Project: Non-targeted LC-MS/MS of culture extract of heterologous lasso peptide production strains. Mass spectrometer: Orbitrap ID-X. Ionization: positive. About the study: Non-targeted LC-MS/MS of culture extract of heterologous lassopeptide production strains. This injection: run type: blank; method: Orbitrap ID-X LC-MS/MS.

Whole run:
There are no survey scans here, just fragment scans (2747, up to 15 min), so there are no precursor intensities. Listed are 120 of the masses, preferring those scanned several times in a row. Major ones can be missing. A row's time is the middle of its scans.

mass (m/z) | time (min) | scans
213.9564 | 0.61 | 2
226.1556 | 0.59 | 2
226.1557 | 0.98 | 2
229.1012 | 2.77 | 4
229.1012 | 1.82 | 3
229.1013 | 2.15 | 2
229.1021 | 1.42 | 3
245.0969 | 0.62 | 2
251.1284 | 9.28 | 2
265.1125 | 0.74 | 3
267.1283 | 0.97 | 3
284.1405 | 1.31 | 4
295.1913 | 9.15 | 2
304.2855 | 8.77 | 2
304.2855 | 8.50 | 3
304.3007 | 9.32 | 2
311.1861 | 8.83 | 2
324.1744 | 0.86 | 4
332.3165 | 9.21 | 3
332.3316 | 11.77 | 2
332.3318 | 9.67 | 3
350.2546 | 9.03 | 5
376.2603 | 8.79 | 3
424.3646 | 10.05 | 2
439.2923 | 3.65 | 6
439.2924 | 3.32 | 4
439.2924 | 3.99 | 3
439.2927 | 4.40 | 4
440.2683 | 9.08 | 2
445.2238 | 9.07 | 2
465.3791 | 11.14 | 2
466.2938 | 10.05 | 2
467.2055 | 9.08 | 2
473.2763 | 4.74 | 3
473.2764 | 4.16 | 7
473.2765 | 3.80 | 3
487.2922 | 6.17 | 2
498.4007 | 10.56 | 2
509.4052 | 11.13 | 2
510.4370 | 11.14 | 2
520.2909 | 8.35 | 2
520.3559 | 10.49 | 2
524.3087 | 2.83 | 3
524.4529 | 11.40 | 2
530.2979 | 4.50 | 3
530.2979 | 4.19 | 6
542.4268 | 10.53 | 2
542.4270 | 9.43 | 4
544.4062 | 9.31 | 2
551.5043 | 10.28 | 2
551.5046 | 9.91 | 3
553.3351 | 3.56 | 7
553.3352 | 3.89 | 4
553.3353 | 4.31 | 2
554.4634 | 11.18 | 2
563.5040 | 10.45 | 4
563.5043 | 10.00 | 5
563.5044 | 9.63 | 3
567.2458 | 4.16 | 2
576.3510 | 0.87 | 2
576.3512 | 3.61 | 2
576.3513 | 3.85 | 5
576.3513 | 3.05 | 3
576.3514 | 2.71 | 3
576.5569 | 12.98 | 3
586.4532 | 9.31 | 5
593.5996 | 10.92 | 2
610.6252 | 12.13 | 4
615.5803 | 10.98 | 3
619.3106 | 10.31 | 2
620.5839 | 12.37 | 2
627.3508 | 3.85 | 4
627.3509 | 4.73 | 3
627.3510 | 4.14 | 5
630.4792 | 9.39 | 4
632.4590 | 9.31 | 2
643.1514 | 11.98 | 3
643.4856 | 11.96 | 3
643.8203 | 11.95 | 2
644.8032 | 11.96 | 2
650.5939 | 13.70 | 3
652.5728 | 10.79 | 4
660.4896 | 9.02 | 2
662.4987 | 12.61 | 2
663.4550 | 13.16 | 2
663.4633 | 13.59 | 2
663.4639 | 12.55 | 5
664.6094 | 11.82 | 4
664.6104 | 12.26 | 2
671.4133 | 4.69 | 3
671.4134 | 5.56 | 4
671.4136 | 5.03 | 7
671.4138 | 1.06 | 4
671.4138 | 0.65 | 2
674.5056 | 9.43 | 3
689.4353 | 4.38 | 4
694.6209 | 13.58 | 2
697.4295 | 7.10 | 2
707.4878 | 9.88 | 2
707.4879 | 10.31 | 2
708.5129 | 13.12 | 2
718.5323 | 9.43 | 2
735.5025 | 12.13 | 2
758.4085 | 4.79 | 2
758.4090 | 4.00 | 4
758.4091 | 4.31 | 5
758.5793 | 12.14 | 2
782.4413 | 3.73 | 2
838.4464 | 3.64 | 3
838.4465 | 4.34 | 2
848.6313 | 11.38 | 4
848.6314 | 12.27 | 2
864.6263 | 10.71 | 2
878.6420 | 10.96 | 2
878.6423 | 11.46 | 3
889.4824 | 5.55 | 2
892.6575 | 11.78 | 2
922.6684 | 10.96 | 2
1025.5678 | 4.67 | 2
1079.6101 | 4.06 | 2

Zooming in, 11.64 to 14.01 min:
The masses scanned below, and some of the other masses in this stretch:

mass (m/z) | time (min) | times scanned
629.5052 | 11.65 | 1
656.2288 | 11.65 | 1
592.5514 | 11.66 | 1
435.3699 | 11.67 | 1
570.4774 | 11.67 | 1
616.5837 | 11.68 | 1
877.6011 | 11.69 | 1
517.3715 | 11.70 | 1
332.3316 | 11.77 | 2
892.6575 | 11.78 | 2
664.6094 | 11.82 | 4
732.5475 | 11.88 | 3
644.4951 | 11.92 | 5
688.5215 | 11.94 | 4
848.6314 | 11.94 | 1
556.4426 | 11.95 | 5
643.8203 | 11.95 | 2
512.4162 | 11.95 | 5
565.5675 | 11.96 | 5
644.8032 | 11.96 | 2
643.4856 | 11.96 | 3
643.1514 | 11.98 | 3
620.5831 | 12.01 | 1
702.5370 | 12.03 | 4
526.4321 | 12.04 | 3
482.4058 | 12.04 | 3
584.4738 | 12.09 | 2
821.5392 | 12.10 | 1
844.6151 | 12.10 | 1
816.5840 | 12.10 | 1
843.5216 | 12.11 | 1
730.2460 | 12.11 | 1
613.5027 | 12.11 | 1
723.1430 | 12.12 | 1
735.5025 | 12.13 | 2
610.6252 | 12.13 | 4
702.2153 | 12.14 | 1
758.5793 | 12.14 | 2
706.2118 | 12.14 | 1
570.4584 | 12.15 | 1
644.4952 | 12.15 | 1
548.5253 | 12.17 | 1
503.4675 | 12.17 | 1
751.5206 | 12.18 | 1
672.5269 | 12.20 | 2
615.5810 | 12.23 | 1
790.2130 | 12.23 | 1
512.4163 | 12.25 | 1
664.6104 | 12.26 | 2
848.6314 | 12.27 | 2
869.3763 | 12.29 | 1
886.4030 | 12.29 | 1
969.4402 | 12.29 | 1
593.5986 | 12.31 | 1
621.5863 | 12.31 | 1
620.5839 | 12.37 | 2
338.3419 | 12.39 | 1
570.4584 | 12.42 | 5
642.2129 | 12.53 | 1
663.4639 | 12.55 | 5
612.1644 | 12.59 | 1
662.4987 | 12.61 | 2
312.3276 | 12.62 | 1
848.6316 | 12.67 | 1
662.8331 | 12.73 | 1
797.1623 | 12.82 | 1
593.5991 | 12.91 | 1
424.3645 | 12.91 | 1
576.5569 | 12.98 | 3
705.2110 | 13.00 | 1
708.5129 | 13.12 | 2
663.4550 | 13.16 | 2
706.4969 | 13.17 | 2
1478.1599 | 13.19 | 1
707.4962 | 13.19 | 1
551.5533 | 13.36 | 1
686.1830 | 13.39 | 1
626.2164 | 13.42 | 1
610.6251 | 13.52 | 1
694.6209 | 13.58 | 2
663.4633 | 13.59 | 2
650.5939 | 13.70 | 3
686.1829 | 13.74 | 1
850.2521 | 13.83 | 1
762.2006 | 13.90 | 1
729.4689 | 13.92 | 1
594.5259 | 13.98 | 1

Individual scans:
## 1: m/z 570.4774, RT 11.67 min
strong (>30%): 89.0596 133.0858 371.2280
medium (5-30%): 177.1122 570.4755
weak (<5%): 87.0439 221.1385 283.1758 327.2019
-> Ion C30H66NO8+, likely [M+NH4]+ of C30H62O8; structure open. The selected precursor is its M+2 isotope peak.

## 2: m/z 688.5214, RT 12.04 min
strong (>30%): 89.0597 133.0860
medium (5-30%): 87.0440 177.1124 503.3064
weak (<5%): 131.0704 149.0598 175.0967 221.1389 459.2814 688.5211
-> Level 3: related to the [M+NH4]+ ion of Polidocanol, CCCCCCCCCCCCOCCOCCOCCOCCOCCOCCOCCOCCOCCO, with +C4H8O2 (+88.0524 Da). Formula C34H70O12, [M+NH4]+. The formula is firmer than the structure.
Fragment ions:
  m/z 87.0440 C4H7O2+
  m/z 89.0597 C4H9O2+
  m/z 131.0704 C6H11O3+
  m/z 175.0967 C8H15O4+
  m/z 221.1389 C10H21O5+
  m/z 459.2814 C20H43O11+
  m/z 503.3064 C22H47O12+
  m/z 688.5211 precursor

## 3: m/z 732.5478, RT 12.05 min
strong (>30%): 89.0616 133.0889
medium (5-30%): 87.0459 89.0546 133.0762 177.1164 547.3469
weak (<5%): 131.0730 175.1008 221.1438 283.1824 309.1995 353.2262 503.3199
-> Best ion formula, uncertain: C36H78NO13+. This scan alone may not settle the call. Much of the strong signal is not assigned to this ion.

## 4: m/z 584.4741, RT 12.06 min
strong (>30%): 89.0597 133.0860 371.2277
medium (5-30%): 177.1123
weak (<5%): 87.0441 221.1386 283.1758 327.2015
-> Tentatively CCCCCCCCCCCCCCOCCOCCOCCOCCOCCOCCOCCOCCO or a related isomer (C30H62O9, [M+NH4]+). Likely class: Organooxygen compounds.
Fragment ions:
  m/z 87.0441 C4H7O2+
  m/z 89.0597 C4H9O2+
  m/z 283.1758 C12H27O7+
  m/z 327.2015 C14H31O8+
  m/z 371.2277 C16H35O9+

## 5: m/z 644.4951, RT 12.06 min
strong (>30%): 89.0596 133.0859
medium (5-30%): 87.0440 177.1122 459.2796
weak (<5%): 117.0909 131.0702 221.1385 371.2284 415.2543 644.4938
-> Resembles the [M+NH4]+ spectrum of Polidocanol (CCCCCCCCCCCCOCCOCCOCCOCCOCCOCCOCCOCCOCCO, m/z 600.4681); the precursor differs by +C2H4O. Ion C32H70NO11+, neutral C32H66O11. The link is tentative.
Fragment ions:
  m/z 87.0440 C4H7O2+
  m/z 89.0596 C4H9O2+
  m/z 117.0909 C6H13O2+
  m/z 131.0702 C6H11O3+
  m/z 221.1385 C10H21O5+
  m/z 371.2284 C16H35O9+
  m/z 415.2543 C18H39O10+
  m/z 459.2796 C20H43O11+
  m/z 644.4938 precursor

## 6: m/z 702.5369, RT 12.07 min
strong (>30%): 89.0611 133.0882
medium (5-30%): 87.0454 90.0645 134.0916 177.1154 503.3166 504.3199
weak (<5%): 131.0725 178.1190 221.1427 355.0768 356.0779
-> Best ion formula, uncertain: C35H76NO12+.

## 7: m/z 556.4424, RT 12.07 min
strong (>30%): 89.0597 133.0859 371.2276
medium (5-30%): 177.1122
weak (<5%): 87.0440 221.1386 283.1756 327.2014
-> [M+NH4]+ of C28H58O9; probably Octaethylene glycol monododecyl ether, CCCCCCCCCCCCOCCOCCOCCOCCOCCOCCOCCOCCO or a near isomer.
Fragment ions:
  m/z 87.0440 C4H7O2+
  m/z 89.0597 C4H9O2+
  m/z 283.1756 C12H27O7+
  m/z 371.2276 C16H35O9+

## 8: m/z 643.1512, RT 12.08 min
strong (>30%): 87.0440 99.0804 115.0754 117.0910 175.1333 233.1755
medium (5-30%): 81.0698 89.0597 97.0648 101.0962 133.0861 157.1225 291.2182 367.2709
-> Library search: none. Formula: undetermined. By mass alone: 157.1225 C9H17O2+, 117.0910 C6H13O2+, 115.0754 C6H11O2+, 101.0962 C6H13O+, 99.0804 C6H11O+, 97.0648 C6H9O+, 89.0597 C4H9O2+, 87.0440 C4H7O2+, 81.0698 C6H9+. Often a marker: 89.0597 (polyethylene glycol unit); isomers are possible.

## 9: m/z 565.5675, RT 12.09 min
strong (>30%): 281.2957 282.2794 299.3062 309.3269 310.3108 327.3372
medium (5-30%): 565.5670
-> Ion formula C36H73N2O2+; adduct and structure open.
Fragment ions:
  m/z 281.2957 C18H37N2+
  m/z 282.2794 C18H36NO+
  m/z 299.3062 C18H39N2O+
  m/z 309.3269 C20H41N2+
  m/z 310.3108 C20H40NO+
  m/z 327.3372 C20H43N2O+
  m/z 565.5670 precursor

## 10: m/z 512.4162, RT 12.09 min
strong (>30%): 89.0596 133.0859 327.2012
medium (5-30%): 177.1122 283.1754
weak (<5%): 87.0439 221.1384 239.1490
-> Ion C26H58NO8+, likely [M+NH4]+ of C26H54O8; structure open. Likely class: Organooxygen compounds.
Fragment ions:
  m/z 89.0596 C4H9O2+
  m/z 239.1490 C10H23O6+
  m/z 283.1754 C12H27O7+
  m/z 327.2012 C14H31O8+

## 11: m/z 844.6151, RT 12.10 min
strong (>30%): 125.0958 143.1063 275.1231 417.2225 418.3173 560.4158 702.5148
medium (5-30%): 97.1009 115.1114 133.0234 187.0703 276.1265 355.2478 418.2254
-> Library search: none. Formula: undetermined. By mass alone: 143.1063 C8H15O2+, 125.0958 C8H13O+, 115.1114 C7H15O+, 97.1009 C7H13+.

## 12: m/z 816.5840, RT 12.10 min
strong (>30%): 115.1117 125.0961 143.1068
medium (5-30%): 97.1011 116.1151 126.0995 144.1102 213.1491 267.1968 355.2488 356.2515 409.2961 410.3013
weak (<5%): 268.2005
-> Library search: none. Formula: undetermined. By mass alone: 143.1068 C8H15O2+, 125.0961 C8H13O+, 115.1117 C7H15O+, 97.1011 C7H13+.

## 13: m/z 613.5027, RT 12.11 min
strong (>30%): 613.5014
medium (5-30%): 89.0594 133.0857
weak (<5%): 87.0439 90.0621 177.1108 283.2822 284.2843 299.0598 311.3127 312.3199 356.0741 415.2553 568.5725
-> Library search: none. Formula: undetermined. By mass alone: 89.0594 C4H9O2+, 87.0439 C4H7O2+. Often a marker: 89.0594 (polyethylene glycol unit); isomers are possible.

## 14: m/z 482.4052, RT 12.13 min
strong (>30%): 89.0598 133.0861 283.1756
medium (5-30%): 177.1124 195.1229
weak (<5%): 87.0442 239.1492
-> Ion C25H56NO7+, likely [M+NH4]+ of C25H52O7; structure open. Likely class: Organooxygen compounds.
Fragment ions:
  m/z 195.1229 C8H19O5+
  m/z 239.1492 C10H23O6+
  m/z 283.1756 C12H27O7+
Chance of each structure for C25H52O7 [M+NH4]+:
  27% CCCCCCCCCCCCCOCCOCCOCCOCCOCCOCCO
  8% CCCCCCCCCCCC(C)OCCOCCOCCOCCOCCOCCO (in silico)
  65% not listed

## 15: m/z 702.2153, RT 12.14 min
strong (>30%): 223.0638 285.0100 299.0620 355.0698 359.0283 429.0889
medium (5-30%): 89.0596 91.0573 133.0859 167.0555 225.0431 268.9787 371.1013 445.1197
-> Likely siloxane background ion.

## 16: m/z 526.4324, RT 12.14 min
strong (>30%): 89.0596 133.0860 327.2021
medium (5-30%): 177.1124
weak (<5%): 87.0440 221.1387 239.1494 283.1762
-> Ion C27H60NO8+, likely [M+NH4]+ of C27H56O8; structure open.
Fragment ions:
  m/z 239.1494 C10H23O6+
  m/z 327.2021 C14H31O8+
Chance of each structure for C27H56O8 [M+NH4]+:
  19% CCCCCCCCCCCCCOCCOCCOCCOCCOCCOCCOCCO
  10% CCCCCCCCCCCC(C)OCCOCCOCCOCCOCCOCCOCCO (in silico)
  71% not listed

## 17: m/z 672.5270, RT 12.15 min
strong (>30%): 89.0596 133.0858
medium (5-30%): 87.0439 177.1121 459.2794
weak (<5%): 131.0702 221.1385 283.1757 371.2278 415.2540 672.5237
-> Ion C34H74NO11+, likely [M+NH4]+ of C34H70O11; structure open. Likely class: Organooxygen compounds.
Fragment ions:
  m/z 87.0439 C4H7O2+
  m/z 89.0596 C4H9O2+
  m/z 459.2794 C20H43O11+
  m/z 672.5237 precursor
Chance of each structure for C34H70O11 [M+NH4]+:
  28% CCCCCCCCCCCCCCOCCOCCOCCOCCOCCOCCOCCOCCOCCOCCO
  5% CCCCCCCCCCCCC(C)OCCOCCOCCOCCOCCOCCOCCOCCOCCOCCO (in silico)
  67% not listed

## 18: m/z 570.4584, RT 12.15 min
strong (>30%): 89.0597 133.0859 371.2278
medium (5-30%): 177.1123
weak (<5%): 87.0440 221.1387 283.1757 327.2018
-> Ion C29H64NO9+, likely [M+NH4]+ of C29H60O9; structure open. Likely class: Organooxygen compounds.
Fragment ions:
  m/z 87.0440 C4H7O2+
  m/z 89.0597 C4H9O2+
  m/z 283.1757 C12H27O7+
  m/z 371.2278 C16H35O9+
Chance of each structure for C29H60O9 [M+NH4]+:
  26% CCCCCCCCCCCC(C)OCCOCCOCCOCCOCCOCCOCCOCCO
  14% CCCCCCCCCCCCCOCCOCCOCCOCCOCCOCCOCCOCCO
  4% CCCCCCCCCCC(CC)OCCOCCOCCOCCOCCOCCOCCOCCO (in silico)
  3% CCCCCCC(CCCCCC)OCCOCCOCCOCCOCCOCCOCCOCCO (in silico)
  53% not listed

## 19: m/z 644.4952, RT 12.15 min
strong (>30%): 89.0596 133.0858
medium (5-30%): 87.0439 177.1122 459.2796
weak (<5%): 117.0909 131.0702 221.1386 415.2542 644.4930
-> Level 3: related to the [M+NH4]+ ion of Polidocanol, CCCCCCCCCCCCOCCOCCOCCOCCOCCOCCOCCOCCOCCO, with +C2H4O (+44.0262 Da). That gives C32H66O11 ([M+NH4]+). The scaffold is a hypothesis.
Fragment ions:
  m/z 87.0439 C4H7O2+
  m/z 89.0596 C4H9O2+
  m/z 117.0909 C6H13O2+
  m/z 131.0702 C6H11O3+
  m/z 221.1386 C10H21O5+
  m/z 415.2542 C18H39O10+
  m/z 459.2796 C20H43O11+
  m/z 644.4930 precursor

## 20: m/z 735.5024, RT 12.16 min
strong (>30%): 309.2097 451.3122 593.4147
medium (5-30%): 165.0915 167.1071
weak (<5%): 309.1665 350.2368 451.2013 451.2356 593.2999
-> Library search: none. Formula: undetermined. By mass alone: 167.1071 C10H15O2+, 165.0915 C10H13O2+.

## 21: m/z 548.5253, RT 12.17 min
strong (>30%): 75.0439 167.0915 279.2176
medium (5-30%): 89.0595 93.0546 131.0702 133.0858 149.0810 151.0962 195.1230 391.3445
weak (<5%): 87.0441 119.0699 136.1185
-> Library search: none. Formula: undetermined. By mass alone: 167.0915 C6H15O5+, 149.0810 C6H13O4+, 131.0702 C6H11O3+, 93.0546 C3H9O3+, 89.0595 C4H9O2+, 75.0439 C3H7O2+. Often a marker: 89.0595 (polyethylene glycol unit); isomers are possible.

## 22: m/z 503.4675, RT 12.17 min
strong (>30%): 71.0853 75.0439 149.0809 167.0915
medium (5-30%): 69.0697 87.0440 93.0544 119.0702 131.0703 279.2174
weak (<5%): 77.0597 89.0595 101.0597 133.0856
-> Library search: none. Ranked ion formulas (unconfirmed): C30H63O5+, score 0.76. Top candidate: [M+H]+ of C30H62O5. Under C30H63O5+: peaks explained: 279.2174 C14H31O5+, 167.0915 C6H15O5+, 149.0809 C6H13O4+, 131.0703 C6H11O3+, 119.0702 C5H11O3+, 93.0544 C3H9O3+, 87.0440 C4H7O2+, 75.0439 C3H7O2+, 71.0853 C5H11+, 69.0697 C5H9+.

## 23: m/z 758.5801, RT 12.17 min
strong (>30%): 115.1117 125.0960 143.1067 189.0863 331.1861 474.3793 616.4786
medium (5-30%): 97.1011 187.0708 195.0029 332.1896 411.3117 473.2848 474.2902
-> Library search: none. Formula: undetermined. By mass alone: 143.1067 C8H15O2+, 125.0960 C8H13O+, 115.1117 C7H15O+, 97.1011 C7H13+.

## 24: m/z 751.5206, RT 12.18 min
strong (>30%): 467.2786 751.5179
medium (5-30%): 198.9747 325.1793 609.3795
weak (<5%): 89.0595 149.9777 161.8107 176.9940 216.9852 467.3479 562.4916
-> Best ion formula, uncertain: C37H76NaO13+. This ion alone may not settle the call.

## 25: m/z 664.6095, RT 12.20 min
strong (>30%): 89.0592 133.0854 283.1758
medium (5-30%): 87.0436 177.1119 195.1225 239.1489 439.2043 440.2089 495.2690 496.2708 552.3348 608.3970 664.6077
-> Best ion formula, uncertain: C38H82NO7+.
Fragment ions:
  m/z 87.0436 C4H7O2+
  m/z 195.1225 C8H19O5+
  m/z 239.1489 C10H23O6+
  m/z 283.1758 C12H27O7+
  m/z 664.6077 precursor
Chance of each structure for C38H78O7 [M+NH4]+:
  13% CCCCCCCCCCCCCOCCOCCOCCOCCOCCOCCOCCCCCCCCCCCCC
  6% CCCCCCCCCCCCCCCCCCCCCCCCCCOCCOCCOCCOCCOCCOCCO (in silico)
  81% not listed

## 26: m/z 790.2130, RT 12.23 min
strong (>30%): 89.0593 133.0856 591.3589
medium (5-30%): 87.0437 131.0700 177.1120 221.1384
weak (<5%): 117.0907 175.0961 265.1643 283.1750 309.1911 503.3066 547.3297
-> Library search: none. Formula: undetermined. By mass alone: 131.0700 C6H11O3+, 89.0593 C4H9O2+, 87.0437 C4H7O2+. Often a marker: 89.0593 (polyethylene glycol unit); isomers are possible.

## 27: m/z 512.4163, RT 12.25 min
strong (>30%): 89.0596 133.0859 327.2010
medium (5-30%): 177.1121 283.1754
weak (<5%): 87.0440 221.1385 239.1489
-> Ion C26H58NO8+, likely [M+NH4]+ of C26H54O8; structure open.
Fragment ions:
  m/z 89.0596 C4H9O2+
  m/z 239.1489 C10H23O6+
  m/z 283.1754 C12H27O7+
  m/z 327.2010 C14H31O8+

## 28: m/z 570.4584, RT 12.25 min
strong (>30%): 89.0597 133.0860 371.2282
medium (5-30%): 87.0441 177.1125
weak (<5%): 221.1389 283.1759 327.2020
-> Ion C29H64NO9+, likely [M+NH4]+ of C29H60O9; structure open.
Fragment ions:
  m/z 87.0441 C4H7O2+
  m/z 89.0597 C4H9O2+
  m/z 283.1759 C12H27O7+
  m/z 371.2282 C16H35O9+
Chance of each structure for C29H60O9 [M+NH4]+:
  26% CCCCCCCCCCCC(C)OCCOCCOCCOCCOCCOCCOCCOCCO
  14% CCCCCCCCCCCCCOCCOCCOCCOCCOCCOCCOCCOCCO
  4% CCCCCCCCCCC(CC)OCCOCCOCCOCCOCCOCCOCCOCCO (in silico)
  3% CCCCCCC(CCCCCC)OCCOCCOCCOCCOCCOCCOCCOCCO (in silico)
  53% not listed

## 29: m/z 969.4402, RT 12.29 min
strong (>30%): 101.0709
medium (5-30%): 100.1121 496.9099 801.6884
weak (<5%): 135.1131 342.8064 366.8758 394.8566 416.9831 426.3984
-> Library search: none. Formula: undetermined. By mass alone: 101.0709 C4H9N2O+, 100.1121 C6H14N+.

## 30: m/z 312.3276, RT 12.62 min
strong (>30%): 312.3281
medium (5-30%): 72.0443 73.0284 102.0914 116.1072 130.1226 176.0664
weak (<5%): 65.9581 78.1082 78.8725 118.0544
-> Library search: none. Formula: undetermined. By mass alone: 130.1226 C7H16NO+, 116.1072 C6H14NO+, 102.0914 C5H12NO+, 73.0284 C3H5O2+, 72.0443 C3H6NO+.

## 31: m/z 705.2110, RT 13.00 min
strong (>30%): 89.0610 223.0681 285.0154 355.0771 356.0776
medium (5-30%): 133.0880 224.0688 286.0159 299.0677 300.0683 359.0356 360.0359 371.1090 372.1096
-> Likely siloxane background ion.

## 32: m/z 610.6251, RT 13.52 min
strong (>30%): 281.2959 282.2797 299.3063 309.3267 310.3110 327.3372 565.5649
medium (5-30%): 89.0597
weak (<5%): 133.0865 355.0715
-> Best ion formula, uncertain: C38H80N3O2+. This ion alone may not settle the call.
Fragment ions:
  m/z 281.2959 C18H37N2+
  m/z 282.2797 C18H36NO+
  m/z 299.3063 C18H39N2O+
  m/z 309.3267 C20H41N2+
  m/z 310.3110 C20H40NO+
  m/z 327.3372 C20H43N2O+
  m/z 565.5649 C36H73N2O2+

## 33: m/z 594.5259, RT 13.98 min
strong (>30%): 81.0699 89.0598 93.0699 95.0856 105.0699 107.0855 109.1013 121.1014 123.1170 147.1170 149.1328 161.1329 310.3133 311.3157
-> Ion C40H68NO2+, likely [M+NH4]+ of C40H64O2; structure open.
Fragment ions:
  m/z 81.0699 C6H9+
  m/z 93.0699 C7H9+
  m/z 95.0856 C7H11+
  m/z 105.0699 C8H9+
  m/z 107.0855 C8H11+
  m/z 109.1013 C8H13+
  m/z 121.1014 C9H13+
  m/z 123.1170 C9H15+
  m/z 147.1170 C11H15+
  m/z 149.1328 C11H17+
  m/z 161.1329 C12H17+

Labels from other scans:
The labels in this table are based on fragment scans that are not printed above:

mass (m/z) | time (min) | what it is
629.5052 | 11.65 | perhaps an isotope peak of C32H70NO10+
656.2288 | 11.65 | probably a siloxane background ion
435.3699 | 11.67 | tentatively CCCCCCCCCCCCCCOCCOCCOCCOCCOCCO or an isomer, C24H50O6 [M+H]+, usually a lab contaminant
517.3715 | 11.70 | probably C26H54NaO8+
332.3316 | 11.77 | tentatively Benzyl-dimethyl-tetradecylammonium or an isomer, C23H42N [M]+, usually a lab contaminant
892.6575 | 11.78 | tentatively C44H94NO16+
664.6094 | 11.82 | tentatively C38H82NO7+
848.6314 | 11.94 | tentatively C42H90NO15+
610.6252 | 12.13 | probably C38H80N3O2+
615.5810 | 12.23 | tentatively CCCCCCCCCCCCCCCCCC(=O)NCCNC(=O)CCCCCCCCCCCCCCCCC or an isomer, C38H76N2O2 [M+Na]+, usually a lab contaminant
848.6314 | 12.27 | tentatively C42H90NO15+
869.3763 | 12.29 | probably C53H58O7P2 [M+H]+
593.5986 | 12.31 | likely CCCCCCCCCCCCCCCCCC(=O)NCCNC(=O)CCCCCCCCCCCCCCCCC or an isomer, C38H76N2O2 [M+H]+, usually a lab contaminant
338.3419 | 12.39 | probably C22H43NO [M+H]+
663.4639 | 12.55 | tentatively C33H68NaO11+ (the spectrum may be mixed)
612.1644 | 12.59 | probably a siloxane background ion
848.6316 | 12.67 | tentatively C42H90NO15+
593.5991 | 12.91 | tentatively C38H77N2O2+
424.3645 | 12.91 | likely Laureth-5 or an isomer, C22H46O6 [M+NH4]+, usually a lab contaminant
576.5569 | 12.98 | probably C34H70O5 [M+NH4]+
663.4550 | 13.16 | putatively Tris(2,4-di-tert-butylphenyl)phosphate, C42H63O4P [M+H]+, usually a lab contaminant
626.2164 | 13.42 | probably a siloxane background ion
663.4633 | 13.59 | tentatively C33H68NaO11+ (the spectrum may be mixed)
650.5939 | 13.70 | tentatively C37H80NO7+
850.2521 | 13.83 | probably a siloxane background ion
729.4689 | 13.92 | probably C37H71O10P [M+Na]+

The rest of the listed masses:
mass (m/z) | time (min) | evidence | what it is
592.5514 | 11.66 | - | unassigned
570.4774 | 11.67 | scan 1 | perhaps an isotope peak of C30H66NO8+
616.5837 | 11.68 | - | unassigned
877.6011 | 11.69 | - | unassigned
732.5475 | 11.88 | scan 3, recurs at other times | tentatively C36H78NO13+ (the spectrum may be mixed) (perhaps background, or a peak's tail)
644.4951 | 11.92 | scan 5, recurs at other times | probably C32H66O11 [M+NH4]+ (perhaps background, or a peak's tail)
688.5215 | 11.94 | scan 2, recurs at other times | probably C34H70O12 [M+NH4]+ (perhaps background, or a peak's tail)
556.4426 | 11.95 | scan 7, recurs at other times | likely Octaethylene glycol monododecyl ether or an isomer, C28H58O9 [M+NH4]+, usually a lab contaminant (perhaps background, or a peak's tail)
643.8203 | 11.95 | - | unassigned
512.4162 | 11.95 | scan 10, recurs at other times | probably C26H54O8 [M+NH4]+ (perhaps background, or a peak's tail)
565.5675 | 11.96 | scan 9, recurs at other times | C36H73N2O2+ (perhaps background, or a peak's tail)
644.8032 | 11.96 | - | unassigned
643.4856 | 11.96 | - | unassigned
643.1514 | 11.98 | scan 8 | unassigned
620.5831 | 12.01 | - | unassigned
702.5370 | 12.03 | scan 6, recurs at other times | tentatively C35H76NO12+ (perhaps background, or a peak's tail)
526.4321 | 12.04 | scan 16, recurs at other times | probably C27H56O8 [M+NH4]+ (perhaps background, or a peak's tail)
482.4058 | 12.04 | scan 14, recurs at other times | probably C25H52O7 [M+NH4]+ (perhaps background, or a peak's tail)
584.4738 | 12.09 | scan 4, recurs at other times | tentatively CCCCCCCCCCCCCCOCCOCCOCCOCCOCCOCCOCCOCCO or an isomer, C30H62O9 [M+NH4]+, usually a lab contaminant (perhaps background, or a peak's tail)
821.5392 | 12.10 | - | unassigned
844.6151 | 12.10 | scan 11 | unassigned
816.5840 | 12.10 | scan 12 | unassigned
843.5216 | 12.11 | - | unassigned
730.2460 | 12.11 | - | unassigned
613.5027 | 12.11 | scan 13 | unassigned
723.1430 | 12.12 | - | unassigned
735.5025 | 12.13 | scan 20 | unassigned
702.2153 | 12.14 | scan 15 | probably a siloxane background ion
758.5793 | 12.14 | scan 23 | unassigned
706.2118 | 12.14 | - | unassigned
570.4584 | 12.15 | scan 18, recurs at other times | probably C29H60O9 [M+NH4]+ (perhaps background, or a peak's tail)
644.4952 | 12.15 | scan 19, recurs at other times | probably C32H66O11 [M+NH4]+ (perhaps background, or a peak's tail)
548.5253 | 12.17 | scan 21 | unassigned
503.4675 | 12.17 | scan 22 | unassigned
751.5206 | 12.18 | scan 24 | tentatively C37H76NaO13+
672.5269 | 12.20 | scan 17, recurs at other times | probably C34H70O11 [M+NH4]+ (perhaps background, or a peak's tail)
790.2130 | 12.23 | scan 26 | unassigned
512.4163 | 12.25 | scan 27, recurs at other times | probably C26H54O8 [M+NH4]+ (perhaps background, or a peak's tail)
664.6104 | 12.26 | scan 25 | tentatively C38H82NO7+
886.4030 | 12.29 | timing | probably [M+NH4]+ of the molecule that gives 869.3763 (C53H58O7P2)
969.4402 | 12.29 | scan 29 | unassigned
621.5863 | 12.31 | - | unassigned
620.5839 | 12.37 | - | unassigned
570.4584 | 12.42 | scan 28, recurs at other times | probably C29H60O9 [M+NH4]+ (perhaps background, or a peak's tail)
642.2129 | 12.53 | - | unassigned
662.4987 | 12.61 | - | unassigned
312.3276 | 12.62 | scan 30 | unassigned
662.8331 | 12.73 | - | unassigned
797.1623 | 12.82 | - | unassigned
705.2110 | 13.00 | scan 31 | probably a siloxane background ion
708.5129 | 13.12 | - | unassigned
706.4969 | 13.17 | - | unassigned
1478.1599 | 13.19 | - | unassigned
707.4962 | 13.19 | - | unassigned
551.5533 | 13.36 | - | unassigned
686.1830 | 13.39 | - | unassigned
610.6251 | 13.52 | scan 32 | tentatively C38H80N3O2+
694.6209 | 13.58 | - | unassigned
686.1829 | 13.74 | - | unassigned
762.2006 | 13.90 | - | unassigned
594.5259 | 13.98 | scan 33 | probably C40H64O2 [M+NH4]+

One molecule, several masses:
- At 12.29 min, 2 masses probably come from one molecule, C53H58O7P2: 869.3763 [M+H]+ and 886.4030 [M+NH4]+.